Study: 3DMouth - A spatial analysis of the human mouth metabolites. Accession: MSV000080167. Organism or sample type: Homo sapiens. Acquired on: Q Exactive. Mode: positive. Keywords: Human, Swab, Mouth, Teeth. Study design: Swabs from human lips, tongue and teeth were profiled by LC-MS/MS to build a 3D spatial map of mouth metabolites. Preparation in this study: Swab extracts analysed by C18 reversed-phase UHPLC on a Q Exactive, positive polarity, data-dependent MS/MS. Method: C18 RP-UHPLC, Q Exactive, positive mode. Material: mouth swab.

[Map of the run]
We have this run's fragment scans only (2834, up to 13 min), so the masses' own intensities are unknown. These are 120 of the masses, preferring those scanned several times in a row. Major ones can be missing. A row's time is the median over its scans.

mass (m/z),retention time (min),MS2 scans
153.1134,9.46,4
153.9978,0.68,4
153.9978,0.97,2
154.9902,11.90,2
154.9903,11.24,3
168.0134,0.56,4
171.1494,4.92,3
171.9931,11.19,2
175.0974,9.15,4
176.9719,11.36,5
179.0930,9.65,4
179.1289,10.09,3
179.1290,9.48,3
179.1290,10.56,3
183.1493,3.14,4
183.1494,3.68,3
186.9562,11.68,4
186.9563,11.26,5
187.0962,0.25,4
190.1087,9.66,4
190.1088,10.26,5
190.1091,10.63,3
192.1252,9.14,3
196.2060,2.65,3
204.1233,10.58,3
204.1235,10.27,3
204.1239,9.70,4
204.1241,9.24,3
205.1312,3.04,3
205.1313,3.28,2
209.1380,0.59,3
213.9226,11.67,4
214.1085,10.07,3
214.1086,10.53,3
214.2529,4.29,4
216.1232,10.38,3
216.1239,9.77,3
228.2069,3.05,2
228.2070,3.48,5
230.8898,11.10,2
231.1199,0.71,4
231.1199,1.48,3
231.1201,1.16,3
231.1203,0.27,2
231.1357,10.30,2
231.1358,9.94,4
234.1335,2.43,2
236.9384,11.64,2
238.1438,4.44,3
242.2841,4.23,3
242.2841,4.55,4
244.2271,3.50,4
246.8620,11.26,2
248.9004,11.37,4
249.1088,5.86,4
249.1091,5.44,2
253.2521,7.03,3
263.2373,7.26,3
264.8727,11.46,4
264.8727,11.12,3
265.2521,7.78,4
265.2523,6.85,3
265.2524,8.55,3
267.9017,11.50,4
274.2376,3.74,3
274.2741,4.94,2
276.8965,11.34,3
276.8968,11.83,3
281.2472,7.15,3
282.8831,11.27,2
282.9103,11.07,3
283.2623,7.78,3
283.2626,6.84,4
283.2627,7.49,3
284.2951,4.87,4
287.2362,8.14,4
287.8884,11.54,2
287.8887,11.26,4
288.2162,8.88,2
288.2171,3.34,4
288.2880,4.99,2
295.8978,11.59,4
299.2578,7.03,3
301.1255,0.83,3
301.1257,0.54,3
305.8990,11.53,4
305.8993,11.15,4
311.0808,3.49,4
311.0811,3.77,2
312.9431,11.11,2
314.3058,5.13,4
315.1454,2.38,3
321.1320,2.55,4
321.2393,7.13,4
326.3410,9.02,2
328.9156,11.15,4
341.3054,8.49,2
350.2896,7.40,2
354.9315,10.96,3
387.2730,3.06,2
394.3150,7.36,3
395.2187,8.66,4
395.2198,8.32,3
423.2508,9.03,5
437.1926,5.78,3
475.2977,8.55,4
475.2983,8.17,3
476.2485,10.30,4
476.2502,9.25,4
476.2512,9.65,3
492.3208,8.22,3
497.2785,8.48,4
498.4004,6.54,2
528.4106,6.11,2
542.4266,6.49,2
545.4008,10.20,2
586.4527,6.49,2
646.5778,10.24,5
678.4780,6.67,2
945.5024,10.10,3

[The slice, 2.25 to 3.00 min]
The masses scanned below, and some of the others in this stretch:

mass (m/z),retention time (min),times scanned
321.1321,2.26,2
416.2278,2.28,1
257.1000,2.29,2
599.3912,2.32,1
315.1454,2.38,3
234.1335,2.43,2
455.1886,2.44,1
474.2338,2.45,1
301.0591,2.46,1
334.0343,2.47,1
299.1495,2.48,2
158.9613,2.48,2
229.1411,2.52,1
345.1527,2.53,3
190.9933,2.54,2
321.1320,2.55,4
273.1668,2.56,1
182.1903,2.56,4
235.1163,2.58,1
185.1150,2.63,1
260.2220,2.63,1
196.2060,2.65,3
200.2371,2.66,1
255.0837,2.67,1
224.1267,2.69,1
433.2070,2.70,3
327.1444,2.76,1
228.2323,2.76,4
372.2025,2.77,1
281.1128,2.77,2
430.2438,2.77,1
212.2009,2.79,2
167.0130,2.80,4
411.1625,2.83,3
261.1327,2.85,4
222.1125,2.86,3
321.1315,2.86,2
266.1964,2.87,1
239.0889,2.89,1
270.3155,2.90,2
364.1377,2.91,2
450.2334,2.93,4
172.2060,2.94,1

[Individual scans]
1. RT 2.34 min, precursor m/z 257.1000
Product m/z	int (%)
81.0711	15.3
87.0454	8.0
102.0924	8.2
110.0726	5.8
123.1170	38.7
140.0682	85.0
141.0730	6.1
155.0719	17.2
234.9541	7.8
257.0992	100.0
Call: The ion is C10H18NaO6+. Another ion of the same compound would help confirm this.

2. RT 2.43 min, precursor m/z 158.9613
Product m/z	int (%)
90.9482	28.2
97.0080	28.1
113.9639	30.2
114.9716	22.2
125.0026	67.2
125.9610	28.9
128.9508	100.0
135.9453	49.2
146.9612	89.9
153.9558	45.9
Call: Likely salt cluster ion. Estimated probability 0.80.

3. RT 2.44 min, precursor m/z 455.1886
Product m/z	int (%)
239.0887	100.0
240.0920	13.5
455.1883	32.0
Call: Ion formula probably C20H32NaO10+. Another ion of the same compound would help confirm this. Estimated probability 0.87.

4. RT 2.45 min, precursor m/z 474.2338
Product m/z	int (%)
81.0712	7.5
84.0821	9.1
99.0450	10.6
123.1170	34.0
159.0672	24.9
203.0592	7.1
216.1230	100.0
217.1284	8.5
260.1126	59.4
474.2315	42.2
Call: Ion formula probably C22H36NO10+. Estimated probability 0.70.
Assigned peaks:
- 81.0712 C6H9+
- 84.0821 C5H10N+
- 99.0450 C5H7O2+
- 123.1170 C9H15+
- 159.0672 C7H11O4+
- 216.1230 C10H18NO4+
- 260.1126 C11H18NO6+
- 474.2315 precursor

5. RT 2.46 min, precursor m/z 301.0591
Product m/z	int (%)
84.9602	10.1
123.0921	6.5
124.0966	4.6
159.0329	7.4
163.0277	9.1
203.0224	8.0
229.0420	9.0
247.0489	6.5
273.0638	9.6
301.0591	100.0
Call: Likely metal adduct ion. Estimated probability 0.79.

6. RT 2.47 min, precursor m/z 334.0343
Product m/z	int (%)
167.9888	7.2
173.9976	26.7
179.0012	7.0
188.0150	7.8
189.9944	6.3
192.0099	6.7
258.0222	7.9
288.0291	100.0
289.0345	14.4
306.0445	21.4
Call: Reads as iron adduct ion (FeC11H18O8+). A better scan would help confirm this. Estimated probability 0.78.

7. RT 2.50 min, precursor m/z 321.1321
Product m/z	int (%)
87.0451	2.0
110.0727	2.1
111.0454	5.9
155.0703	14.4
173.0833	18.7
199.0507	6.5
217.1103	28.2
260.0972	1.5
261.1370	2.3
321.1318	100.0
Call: Small ions: 87.0451 C4H7O2+. No formula scored well. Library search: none.

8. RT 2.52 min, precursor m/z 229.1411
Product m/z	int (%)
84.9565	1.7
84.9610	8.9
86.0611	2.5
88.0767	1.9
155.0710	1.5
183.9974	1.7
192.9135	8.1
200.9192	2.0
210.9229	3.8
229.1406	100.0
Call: Likely inorganic or metal-containing ion. A better scan would help confirm this. Estimated probability 0.77.

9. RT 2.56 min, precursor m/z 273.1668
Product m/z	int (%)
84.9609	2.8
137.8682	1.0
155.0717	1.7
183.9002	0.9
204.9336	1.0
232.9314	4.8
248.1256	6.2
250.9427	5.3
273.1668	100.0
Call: Likely inorganic or metal-containing ion. A better scan would help confirm this. Estimated probability 0.78.

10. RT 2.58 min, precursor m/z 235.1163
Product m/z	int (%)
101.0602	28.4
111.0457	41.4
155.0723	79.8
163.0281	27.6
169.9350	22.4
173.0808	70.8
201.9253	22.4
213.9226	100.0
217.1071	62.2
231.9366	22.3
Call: Likely formula C10H18O6 ([M+H]+, ion C10H19O6+). Estimated probability 0.93.
Assigned peaks:
- 101.0602 C5H9O2+
- 111.0457 C6H7O2+
- 155.0723 C8H11O3+
- 173.0808 C8H13O4+
- 217.1071 C10H17O5+
Chance of each structure for C10H18O6 [M+H]+:
- bis(2-hydroxyethyl) hexanedioate, O=C(CCCCC(=O)OCCO)OCCO, p=37%
- 6-[2-(2-hydroxyethoxy)ethoxy]-6-oxohexanoic acid, O=C(O)CCCCC(=O)OCCOCCO, p=4%
- not listed, p=59%

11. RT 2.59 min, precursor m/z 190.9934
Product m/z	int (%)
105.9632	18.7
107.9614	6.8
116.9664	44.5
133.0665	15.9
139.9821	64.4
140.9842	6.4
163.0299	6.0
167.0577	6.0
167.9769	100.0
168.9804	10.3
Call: Likely inorganic or metal-containing ion. Estimated probability 0.80.

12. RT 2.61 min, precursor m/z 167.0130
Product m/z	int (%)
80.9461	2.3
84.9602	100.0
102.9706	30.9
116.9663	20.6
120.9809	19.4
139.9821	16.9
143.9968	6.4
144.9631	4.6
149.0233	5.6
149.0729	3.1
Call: Likely inorganic or metal-containing ion. Estimated probability 0.80.

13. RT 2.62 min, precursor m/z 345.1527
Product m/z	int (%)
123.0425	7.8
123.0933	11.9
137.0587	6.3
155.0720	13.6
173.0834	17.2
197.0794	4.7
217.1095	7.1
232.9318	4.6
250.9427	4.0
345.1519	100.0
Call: Ion formula probably C14H26NaO8+. A better scan would help confirm this.

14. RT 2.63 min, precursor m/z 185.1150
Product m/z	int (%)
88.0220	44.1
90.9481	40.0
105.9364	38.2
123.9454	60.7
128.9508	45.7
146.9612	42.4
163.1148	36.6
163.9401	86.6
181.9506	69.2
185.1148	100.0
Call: No formula scored well. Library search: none.

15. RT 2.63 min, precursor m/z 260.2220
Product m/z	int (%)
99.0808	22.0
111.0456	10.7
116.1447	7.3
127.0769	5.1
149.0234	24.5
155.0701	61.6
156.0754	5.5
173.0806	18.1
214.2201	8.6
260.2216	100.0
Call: Small ions: 116.1447 C7H18N+. No formula scored well. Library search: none.

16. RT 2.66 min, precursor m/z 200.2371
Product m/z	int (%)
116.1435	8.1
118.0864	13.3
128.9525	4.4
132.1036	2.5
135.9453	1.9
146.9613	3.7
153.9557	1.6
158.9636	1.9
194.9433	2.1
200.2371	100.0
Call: Ion formula probably C13H30N+.

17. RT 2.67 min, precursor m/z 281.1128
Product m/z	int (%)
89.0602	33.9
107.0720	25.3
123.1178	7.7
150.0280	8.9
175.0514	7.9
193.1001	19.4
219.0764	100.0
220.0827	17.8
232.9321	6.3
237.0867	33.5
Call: Small ions: 123.1178 C9H15+, 89.0602 C4H9O2+. Often a marker: 89.0602 (polyethylene glycol unit); isomers are possible. Tentative formulas, best first: C13H17N2O5+, score 0.22. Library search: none.

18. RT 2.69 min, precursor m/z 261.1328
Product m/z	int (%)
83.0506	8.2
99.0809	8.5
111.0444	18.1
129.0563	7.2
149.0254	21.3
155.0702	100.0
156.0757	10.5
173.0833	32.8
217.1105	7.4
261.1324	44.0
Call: Reads as magnesium adduct ion (MgC12H19N3O2+). Estimated probability 0.65.

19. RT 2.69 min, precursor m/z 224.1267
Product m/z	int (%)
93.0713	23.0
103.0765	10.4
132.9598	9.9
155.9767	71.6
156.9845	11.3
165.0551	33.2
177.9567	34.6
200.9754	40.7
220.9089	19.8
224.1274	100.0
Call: Ion formula probably C12H18NO3+. A better scan would help confirm this. Some main peaks are unassigned, so the spectrum may be mixed.

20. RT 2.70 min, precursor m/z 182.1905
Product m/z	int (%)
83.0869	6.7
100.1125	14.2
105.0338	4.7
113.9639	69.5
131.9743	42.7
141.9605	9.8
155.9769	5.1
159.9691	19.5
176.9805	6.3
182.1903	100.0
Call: The ion is C12H24N+. Some main peaks are unassigned, so the spectrum may be mixed.

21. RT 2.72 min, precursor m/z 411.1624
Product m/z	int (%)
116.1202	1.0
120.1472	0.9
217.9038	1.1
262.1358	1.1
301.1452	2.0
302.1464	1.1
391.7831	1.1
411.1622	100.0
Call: The ion is C18H28NaO9+. Another ion of the same compound would help confirm this.

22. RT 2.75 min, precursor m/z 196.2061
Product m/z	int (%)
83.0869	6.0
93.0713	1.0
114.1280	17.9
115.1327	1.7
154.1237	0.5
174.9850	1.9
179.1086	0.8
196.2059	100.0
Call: Likely N,N-Dicyclohexylmethylamine, CN(C1CCCCC1)C1CCCCC1 (C13H25N, [M+H]+). Estimated probability 0.88. Class: Organonitrogen compounds.
Assigned peaks:
- 83.0869 C6H11+ from *C1CCCCC1
- 93.0713 C7H9+
- 114.1280 C7H16N+ from *N(C)C1CCCCC1
- 196.2059 precursor
Chance of each structure for C13H25N [M+H]+:
- N,N-Dicyclohexylmethylamine, CN(C1CCCCC1)C1CCCCC1, p=88%
- N-hept-6-enylcyclohexanamine, C=CCCCCCNC1CCCCC1, p=5%
- not listed, p=7%

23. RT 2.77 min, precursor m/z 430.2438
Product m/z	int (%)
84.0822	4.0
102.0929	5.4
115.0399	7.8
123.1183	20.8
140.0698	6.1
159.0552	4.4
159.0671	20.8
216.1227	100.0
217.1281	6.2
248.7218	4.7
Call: Likely COC(=O)CCC(=O)OCCN1C(C)(C)CC(OC(=O)CCC(=O)OC)CC1(C)C (C21H35NO8, [M+H]+). Estimated probability 0.77. Class: Carboxylic acids and derivatives.
Assigned peaks:
- 102.0929 C5H12NO+
- 115.0399 C5H7O3+ from *C(=O)CCC(=O)OC
- 123.1183 C9H15+
- 140.0698 C7H10NO2+
- 159.0671 C7H11O4+ from *CCOC(=O)CCC(=O)OC
- 216.1227 C10H18NO4+
Chance of each structure for C21H35NO8 [M+H]+:
- COC(=O)CCC(=O)OCCN1C(C)(C)CC(OC(=O)CCC(=O)OC)CC1(C)C, p=77%
- not listed, p=23%

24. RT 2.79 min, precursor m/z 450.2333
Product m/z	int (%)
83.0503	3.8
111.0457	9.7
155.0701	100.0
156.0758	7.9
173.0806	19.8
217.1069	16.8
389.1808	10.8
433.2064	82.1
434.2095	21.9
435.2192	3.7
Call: Likely 1,4,7,14,17,20-hexaoxacyclohexacosane-8,13,21,26-tetrone, O=C1CCCCC(=O)OCCOCCOC(=O)CCCCC(=O)OCCOCCO1 (C20H32O10, [M+NH4]+). Estimated probability 0.74. Class: Carboxylic acids and derivatives.
Assigned peaks:
- 111.0457 C6H7O2+
- 155.0701 C8H11O3+
- 173.0806 C8H13O4+
- 217.1069 C10H17O5+
- 389.1808 C18H29O9+
- 433.2064 C20H33O10+
Chance of each structure for C20H32O10 [M+NH4]+:
- 1,4,7,14,17,20-hexaoxacyclohexacosane-8,13,21,26-tetrone, O=C1CCCCC(=O)OCCOCCOC(=O)CCCCC(=O)OCCOCCO1, p=74%
- not listed, p=26%

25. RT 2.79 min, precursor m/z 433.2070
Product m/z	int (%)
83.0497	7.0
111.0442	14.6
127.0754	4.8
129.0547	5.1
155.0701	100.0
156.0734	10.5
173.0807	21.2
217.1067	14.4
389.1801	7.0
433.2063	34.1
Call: [M+H]+ of C20H32O10; best candidate, uncertain: 1,4,7,14,17,20-hexaoxacyclohexacosane-8,13,21,26-tetrone, O=C1CCCCC(=O)OCCOCCOC(=O)CCCCC(=O)OCCOCCO1. Estimated probability 0.67. Class: Carboxylic acids and derivatives.
Assigned peaks:
- 83.0497 C5H7O+
- 111.0442 C6H7O2+
- 127.0754 C7H11O2+
- 129.0547 C6H9O3+
- 155.0701 C8H11O3+
- 173.0807 C8H13O4+
- 217.1067 C10H17O5+
- 389.1801 C18H29O9+
- 433.2063 precursor
Chance of each structure for C20H32O10 [M+H]+:
- 1,4,7,14,17,20-hexaoxacyclohexacosane-8,13,21,26-tetrone, O=C1CCCCC(=O)OCCOCCOC(=O)CCCCC(=O)OCCOCCO1, p=67%
- not listed, p=33%

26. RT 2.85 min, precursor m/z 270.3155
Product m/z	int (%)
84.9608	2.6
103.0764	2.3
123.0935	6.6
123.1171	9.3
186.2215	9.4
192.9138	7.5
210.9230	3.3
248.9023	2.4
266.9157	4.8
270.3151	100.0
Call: Ion formula probably C18H40N+. A better scan would help confirm this.

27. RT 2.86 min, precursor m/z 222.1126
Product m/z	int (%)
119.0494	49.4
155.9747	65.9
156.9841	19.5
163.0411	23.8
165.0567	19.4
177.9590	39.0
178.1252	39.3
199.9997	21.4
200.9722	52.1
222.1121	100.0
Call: The ion is C12H16NO3+.

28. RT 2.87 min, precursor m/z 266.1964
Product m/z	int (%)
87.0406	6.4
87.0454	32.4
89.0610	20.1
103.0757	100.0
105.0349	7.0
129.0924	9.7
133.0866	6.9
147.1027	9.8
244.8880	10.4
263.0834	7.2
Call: Likely formula C12H24O5 ([M+NH4]+, ion C12H28NO5+). Estimated probability 0.85. Class: Organooxygen compounds.
Assigned peaks:
- 87.0454 C4H7O2+
- 89.0610 C4H9O2+
- 103.0757 C5H11O2+
- 105.0349 C7H5O+
- 129.0924 C7H13O2+
- 133.0866 C6H13O3+
- 147.1027 C7H15O3+
Chance of each structure for C12H24O5 [M+NH4]+:
- 3-[2-[2-[2-(2-methoxyethoxy)ethoxy]ethoxy]ethoxy]prop-1-ene, C=CCOCCOCCOCCOCCOC, p=12%
- not listed, p=88%

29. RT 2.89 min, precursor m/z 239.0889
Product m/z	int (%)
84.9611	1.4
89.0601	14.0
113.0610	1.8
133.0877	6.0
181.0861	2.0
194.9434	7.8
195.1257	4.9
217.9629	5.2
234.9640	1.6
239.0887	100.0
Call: [M+Na]+ of C10H16O5; best candidate, uncertain: Lactone G (AA-DEG), O=C1CCCCC(=O)OCCOCCO1. Another ion of the same compound would help confirm this. Estimated probability 0.58.
Assigned peaks:
- 89.0601 C4H9O2+
- 113.0610 C6H9O2+
- 133.0877 C6H13O3+
- 181.0861 C10H13O3+
- 239.0887 precursor

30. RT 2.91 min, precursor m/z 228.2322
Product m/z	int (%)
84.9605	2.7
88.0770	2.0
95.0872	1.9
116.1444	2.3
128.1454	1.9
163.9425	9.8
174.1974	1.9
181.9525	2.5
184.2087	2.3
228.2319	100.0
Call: The ion is C14H30NO+. A better scan would help confirm this.

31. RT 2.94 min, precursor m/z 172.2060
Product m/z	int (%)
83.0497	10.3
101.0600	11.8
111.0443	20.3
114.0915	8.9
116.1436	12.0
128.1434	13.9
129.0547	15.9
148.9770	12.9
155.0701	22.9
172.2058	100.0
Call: Ion formula probably C11H26N+. This spectrum alone may not be enough to confirm it.

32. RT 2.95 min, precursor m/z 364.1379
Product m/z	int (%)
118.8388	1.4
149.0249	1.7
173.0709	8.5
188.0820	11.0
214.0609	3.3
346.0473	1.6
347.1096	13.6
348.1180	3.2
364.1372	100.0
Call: Tentative formulas, best first: C13H22N3O9+, score 0.18. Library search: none.

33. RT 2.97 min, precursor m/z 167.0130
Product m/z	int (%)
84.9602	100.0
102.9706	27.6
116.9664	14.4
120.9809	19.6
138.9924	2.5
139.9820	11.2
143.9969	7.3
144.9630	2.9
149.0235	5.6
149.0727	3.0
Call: Likely inorganic or metal-containing ion. Estimated probability 0.80.

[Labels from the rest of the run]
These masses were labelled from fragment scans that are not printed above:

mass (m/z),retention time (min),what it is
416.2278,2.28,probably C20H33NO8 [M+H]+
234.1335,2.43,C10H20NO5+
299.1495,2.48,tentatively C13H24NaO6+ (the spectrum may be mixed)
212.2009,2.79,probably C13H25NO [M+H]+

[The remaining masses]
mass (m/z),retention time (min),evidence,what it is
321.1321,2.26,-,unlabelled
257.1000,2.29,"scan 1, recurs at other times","probably C10H18NaO6+ (perhaps background, or a peak's tail)"
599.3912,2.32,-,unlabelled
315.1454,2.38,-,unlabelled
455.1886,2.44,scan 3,tentatively C20H32NaO10+
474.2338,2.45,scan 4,tentatively C22H36NO10+
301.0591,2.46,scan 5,probably a metal adduct ion
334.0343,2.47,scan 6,probably an iron adduct ion
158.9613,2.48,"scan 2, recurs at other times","probably a salt cluster ion (perhaps background, or a peak's tail)"
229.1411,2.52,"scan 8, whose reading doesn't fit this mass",unlabelled
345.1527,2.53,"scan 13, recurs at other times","tentatively C14H26NaO8+ (perhaps background, or a peak's tail)"
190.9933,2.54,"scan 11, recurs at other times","probably an inorganic or metal-containing ion (perhaps background, or a peak's tail)"
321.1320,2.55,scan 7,unlabelled
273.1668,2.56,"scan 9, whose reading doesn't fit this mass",unlabelled
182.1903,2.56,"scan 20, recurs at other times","probably C12H24N+ (the spectrum may be mixed) (perhaps background, or a peak's tail)"
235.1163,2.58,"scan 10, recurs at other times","probably C10H18O6 [M+H]+ (perhaps background, or a peak's tail)"
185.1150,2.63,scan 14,unlabelled
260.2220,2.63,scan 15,unlabelled
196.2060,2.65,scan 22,"likely N,N-Dicyclohexylmethylamine, C13H25N [M+H]+, usually a lab contaminant"
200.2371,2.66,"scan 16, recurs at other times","tentatively C13H30N+ (perhaps background, or a peak's tail)"
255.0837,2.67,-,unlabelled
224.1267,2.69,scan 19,tentatively C12H18NO3+ (the spectrum may be mixed)
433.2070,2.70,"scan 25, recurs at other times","tentatively 1,4,7,14,17,20-hexaoxacyclohexacosane-8,13,21,26-tetrone, C20H32O10 [M+H]+, usually a lab contaminant (perhaps background, or a peak's tail)"
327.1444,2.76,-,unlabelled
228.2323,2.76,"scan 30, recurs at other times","probably C14H30NO+ (perhaps background, or a peak's tail)"
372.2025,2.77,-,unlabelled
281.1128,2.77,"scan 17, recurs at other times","unlabelled (perhaps background, or a peak's tail)"
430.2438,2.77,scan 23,"likely COC(=O)CCC(=O)OCCN1C(C)(C)CC(OC(=O)CCC(=O)OC)CC1(C)C, C21H35NO8 [M+H]+, usually a lab contaminant"
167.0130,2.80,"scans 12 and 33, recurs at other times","probably an inorganic or metal-containing ion (perhaps background, or a peak's tail)"
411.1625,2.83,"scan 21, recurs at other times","probably C18H28NaO9+ (perhaps background, or a peak's tail)"
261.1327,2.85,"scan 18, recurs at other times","probably a magnesium adduct ion (perhaps background, or a peak's tail)"
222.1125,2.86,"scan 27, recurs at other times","probably C12H16NO3+ (perhaps background, or a peak's tail)"
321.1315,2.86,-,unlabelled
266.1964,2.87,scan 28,probably C12H24O5 [M+NH4]+
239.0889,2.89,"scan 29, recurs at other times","tentatively Lactone G (AA-DEG), C10H16O5 [M+Na]+, usually a lab contaminant (perhaps background, or a peak's tail)"
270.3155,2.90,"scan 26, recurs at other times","tentatively C18H40N+ (perhaps background, or a peak's tail)"
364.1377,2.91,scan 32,unlabelled
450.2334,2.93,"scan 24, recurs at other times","likely 1,4,7,14,17,20-hexaoxacyclohexacosane-8,13,21,26-tetrone, C20H32O10 [M+NH4]+, usually a lab contaminant (perhaps background, or a peak's tail)"
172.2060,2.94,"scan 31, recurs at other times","tentatively C11H26N+ (perhaps background, or a peak's tail)"